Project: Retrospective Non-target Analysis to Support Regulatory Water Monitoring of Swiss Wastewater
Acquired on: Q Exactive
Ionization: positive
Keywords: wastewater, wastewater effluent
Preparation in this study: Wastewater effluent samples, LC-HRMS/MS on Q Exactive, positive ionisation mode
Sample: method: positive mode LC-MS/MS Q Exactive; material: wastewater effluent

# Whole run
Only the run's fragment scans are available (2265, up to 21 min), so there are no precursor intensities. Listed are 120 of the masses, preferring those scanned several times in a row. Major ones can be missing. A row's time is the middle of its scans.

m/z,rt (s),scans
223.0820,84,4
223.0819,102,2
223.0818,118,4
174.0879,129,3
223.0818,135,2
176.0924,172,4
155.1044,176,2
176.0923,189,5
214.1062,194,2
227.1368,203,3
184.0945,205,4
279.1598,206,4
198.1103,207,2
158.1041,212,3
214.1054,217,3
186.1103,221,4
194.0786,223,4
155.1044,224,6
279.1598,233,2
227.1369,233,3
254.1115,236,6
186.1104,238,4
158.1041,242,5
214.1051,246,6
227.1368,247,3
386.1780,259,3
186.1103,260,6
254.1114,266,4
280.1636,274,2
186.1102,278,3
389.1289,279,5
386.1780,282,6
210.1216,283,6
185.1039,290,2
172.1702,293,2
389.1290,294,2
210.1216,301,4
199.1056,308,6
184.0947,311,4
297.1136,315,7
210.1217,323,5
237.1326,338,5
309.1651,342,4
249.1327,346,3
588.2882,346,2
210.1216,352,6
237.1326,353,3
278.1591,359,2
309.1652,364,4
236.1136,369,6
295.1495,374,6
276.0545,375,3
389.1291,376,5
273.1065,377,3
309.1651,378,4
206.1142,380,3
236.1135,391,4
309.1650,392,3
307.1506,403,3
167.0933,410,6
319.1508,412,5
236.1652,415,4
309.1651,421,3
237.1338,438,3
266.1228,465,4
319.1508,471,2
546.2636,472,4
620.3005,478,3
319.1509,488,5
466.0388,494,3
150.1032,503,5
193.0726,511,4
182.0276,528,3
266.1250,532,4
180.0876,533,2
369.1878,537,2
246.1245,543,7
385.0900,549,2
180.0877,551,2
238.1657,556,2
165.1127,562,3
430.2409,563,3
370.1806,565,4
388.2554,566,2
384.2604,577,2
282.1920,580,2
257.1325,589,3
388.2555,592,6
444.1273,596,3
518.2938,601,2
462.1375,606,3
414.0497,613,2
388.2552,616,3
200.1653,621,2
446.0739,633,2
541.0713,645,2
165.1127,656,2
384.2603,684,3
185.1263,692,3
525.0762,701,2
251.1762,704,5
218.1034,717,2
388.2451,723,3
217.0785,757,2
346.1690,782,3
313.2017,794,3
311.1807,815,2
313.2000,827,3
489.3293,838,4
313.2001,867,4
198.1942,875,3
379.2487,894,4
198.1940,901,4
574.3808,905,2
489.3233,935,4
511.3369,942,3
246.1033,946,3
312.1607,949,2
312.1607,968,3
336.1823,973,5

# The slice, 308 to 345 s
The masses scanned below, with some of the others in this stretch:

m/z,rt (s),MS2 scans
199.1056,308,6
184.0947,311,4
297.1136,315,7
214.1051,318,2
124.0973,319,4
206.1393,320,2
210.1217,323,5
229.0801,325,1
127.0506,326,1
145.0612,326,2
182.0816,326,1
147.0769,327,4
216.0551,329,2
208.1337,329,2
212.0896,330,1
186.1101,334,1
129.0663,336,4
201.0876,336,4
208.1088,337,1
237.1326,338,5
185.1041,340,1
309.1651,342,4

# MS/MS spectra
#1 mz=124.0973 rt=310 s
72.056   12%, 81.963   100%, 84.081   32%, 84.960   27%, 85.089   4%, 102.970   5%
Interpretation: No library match. No confident formula.

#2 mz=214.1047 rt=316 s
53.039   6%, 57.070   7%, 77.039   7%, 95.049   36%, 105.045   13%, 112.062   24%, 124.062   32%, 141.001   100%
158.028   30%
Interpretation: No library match. No confident formula. Small ions: 57.070 C4H9+.

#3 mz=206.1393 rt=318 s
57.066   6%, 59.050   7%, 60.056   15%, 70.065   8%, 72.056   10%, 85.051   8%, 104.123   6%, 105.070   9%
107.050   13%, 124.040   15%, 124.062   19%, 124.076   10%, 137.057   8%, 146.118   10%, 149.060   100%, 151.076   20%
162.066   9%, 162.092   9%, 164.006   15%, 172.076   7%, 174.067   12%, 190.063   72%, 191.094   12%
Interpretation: Ion formula C9H20NO4+; adduct and structure open. A better scan would help confirm this. Much of the strong signal is not assigned to this ion.

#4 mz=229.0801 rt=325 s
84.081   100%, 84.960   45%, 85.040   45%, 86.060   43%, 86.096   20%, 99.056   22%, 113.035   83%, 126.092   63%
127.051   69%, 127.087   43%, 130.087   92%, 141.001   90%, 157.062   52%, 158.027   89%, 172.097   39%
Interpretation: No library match. No confident formula. Small ions: 130.087 C6H12NO2+, 127.087 C6H11N2O+, 86.060 C4H8NO+, 85.040 C3H5N2O+, 84.081 C5H10N+.

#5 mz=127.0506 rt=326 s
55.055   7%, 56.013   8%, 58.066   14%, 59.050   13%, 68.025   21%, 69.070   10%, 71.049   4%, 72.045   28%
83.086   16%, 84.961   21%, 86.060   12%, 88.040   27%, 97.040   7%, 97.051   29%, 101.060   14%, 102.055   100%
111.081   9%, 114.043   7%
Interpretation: Ion formula probably C5H7N2O2+. Another ion of the same compound would help confirm this. Much of the strong signal is not assigned to this ion.

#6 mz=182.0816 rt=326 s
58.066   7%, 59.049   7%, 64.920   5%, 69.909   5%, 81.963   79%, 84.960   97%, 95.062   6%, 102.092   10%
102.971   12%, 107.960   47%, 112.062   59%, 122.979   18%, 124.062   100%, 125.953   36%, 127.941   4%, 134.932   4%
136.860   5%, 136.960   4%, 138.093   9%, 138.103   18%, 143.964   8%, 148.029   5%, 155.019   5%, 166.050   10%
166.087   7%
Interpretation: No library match. No confident formula. Small ions: 166.087 C9H12NO2+, 102.092 C5H12NO+, 59.049 C3H7O+, 58.066 C3H8N+.

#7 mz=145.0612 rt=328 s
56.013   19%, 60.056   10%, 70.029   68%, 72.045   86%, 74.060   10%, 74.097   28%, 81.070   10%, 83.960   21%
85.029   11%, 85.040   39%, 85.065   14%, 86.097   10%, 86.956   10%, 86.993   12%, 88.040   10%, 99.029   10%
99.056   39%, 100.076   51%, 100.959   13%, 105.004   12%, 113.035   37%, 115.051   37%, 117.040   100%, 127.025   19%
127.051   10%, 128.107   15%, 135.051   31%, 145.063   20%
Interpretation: Ion formula probably C5H9N2O3+. Estimated probability 0.84.

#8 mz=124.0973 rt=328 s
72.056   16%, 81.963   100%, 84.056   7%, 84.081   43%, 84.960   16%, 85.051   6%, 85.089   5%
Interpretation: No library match. No confident formula.

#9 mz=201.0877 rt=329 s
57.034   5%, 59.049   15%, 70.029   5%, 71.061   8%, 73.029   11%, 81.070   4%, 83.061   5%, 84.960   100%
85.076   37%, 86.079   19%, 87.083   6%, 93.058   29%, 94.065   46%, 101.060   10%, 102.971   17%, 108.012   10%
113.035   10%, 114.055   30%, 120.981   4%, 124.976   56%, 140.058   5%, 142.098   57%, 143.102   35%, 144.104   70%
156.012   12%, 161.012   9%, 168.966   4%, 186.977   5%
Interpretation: Ion formula C8H13N2O4+; adduct and structure open. A better scan would help confirm this. Much of the strong signal is not assigned to this ion.

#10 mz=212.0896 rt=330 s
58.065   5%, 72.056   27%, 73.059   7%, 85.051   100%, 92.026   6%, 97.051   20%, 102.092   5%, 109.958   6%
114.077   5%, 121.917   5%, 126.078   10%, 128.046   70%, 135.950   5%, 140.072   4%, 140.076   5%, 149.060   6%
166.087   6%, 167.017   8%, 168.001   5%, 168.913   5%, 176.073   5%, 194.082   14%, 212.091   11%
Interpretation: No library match. No confident formula. Small ions: 97.051 C3H5N4+, 72.056 C2H6N3+, 58.065 C3H8N+.

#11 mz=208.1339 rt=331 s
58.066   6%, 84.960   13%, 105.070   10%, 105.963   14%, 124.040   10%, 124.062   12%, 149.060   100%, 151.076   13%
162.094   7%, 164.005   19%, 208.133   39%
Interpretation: Ion formula C12H18NO2+; adduct and structure open. Estimated probability 0.99.

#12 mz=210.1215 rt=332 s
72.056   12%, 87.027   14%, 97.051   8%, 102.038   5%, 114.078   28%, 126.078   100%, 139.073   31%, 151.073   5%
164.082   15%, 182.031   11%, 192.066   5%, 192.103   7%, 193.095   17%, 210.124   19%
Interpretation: C6H12N9+; most likely C6H11N9 as [M+H]+. No structure assigned. Estimated probability 0.89.

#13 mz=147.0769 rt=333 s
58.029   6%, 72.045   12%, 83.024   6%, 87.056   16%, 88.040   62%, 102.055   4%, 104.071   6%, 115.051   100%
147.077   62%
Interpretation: C5H11N2O3+; most likely C5H10N2O3 as [M+H]+. No structure assigned. Estimated probability 0.99.
Possible structures for C5H10N2O3 [M+H]+ (probability):
- 4,5-dimethoxyimidazolidin-2-one, COC1NC(=O)NC1OC, p=0.34
- none of these, p=0.66

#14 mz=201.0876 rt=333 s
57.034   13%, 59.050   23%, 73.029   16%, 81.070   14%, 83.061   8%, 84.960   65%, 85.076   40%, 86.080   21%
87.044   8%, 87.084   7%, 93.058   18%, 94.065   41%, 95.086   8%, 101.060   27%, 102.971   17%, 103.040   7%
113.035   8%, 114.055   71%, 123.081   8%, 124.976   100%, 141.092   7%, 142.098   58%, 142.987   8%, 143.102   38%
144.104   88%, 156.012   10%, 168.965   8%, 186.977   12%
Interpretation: Ion formula C8H13N2O4+; adduct and structure open. A better scan would help confirm this. Much of the strong signal is not assigned to this ion.

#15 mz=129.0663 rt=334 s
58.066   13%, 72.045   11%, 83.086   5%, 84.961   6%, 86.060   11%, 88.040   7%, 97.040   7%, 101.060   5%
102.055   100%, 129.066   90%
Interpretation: Fragments: 102.055 C4H8NO2+, 97.040 C4H5N2O+, 88.040 C3H6NO2+, 86.060 C4H8NO+, 72.045 C3H6NO+, 58.066 C3H8N+. C5H9N2O2+; most likely C5H8N2O2 as [M+H]+. No structure assigned. Estimated probability 0.83.

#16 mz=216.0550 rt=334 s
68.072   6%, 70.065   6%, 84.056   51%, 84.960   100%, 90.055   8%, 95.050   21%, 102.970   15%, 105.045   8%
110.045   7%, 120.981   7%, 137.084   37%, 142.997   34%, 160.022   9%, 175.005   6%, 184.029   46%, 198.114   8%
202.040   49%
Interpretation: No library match. No confident formula. Precursor loses CH4O to 184.029. Small ions: 105.045 C6H5N2+, 95.050 C6H7O+, 90.055 C3H8NO2+, 84.056 C3H6N3+, 70.065 C4H8N+.

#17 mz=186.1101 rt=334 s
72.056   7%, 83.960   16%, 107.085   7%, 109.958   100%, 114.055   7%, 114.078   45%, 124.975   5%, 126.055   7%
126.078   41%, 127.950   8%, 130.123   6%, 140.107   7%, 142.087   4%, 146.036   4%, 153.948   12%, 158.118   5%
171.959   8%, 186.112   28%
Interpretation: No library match. No confident formula. Small ions: 130.123 C7H16NO+, 126.055 C6H8NO2+, 114.055 C5H8NO2+.

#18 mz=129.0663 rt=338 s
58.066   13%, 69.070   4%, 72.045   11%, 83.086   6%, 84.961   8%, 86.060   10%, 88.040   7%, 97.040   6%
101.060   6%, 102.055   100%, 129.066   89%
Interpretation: Fragment formulas: 102.055 C4H8NO2+, 72.045 C3H6NO+, 58.066 C3H8N+. C5H9N2O2+; most likely C5H8N2O2 as [M+H]+. No structure assigned. Estimated probability 0.84.

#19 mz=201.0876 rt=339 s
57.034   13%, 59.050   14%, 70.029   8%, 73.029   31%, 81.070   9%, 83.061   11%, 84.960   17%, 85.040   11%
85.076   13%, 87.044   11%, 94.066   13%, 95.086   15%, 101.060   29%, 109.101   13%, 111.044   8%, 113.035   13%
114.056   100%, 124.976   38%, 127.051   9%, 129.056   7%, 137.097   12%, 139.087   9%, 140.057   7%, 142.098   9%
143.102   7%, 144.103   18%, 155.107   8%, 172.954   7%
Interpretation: Assigned product ions: 114.056 C5H8NO2+, 101.060 C5H9O2+, 95.086 C7H11+, 85.076 C4H9N2+, 73.029 C3H5O2+, 59.050 C3H7O+. Ion formula C8H13N2O4+; adduct and structure open. Estimated probability 0.95.

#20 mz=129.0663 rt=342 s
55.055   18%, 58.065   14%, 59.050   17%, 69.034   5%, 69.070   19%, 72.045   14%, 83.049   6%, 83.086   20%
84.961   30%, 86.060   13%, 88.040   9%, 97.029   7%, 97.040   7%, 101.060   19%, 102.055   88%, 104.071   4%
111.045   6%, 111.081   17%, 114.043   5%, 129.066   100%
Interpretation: Assigned product ions: 102.055 C4H8NO2+, 55.055 C4H7+. C5H9N2O2+; most likely C5H8N2O2 as [M+H]+. No structure assigned. Estimated probability 0.85.

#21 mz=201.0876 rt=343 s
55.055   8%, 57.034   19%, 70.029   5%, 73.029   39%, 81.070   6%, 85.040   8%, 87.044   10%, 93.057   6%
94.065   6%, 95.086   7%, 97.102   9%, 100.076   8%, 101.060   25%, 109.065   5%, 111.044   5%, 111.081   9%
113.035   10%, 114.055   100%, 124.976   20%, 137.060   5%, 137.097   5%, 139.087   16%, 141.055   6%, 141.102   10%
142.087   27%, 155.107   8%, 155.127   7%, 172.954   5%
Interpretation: Fragment formulas: 114.055 C5H8NO2+, 73.029 C3H5O2+. Ion formula C8H13N2O4+; adduct and structure open. Estimated probability 0.99.

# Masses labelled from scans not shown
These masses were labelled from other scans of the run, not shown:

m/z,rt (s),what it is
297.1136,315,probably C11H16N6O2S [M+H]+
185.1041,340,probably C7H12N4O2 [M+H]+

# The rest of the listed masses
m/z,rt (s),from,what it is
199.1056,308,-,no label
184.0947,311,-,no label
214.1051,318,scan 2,no label
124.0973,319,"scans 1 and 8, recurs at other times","no label (perhaps background, or a peak's tail)"
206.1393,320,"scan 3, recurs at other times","probably C9H20NO4+ (the spectrum may be mixed) (perhaps background, or a peak's tail)"
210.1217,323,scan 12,probably C6H11N9 [M+H]+
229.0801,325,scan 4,no label
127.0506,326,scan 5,tentatively C5H7N2O2+ (the spectrum may be mixed)
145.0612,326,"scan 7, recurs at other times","tentatively C5H9N2O3+ (perhaps background, or a peak's tail)"
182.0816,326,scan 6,no label
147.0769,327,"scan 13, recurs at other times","probably C5H10N2O3 [M+H]+ (perhaps background, or a peak's tail)"
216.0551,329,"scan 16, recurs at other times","no label (perhaps background, or a peak's tail)"
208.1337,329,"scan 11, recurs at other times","C12H18NO2+ (perhaps background, or a peak's tail)"
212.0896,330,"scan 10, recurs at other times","no label (perhaps background, or a peak's tail)"
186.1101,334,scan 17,no label
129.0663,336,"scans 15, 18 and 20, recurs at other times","probably C5H8N2O2 [M+H]+ (perhaps background, or a peak's tail)"
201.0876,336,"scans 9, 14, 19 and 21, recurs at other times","probably C8H13N2O4+ (the spectrum may be mixed) (perhaps background, or a peak's tail)"
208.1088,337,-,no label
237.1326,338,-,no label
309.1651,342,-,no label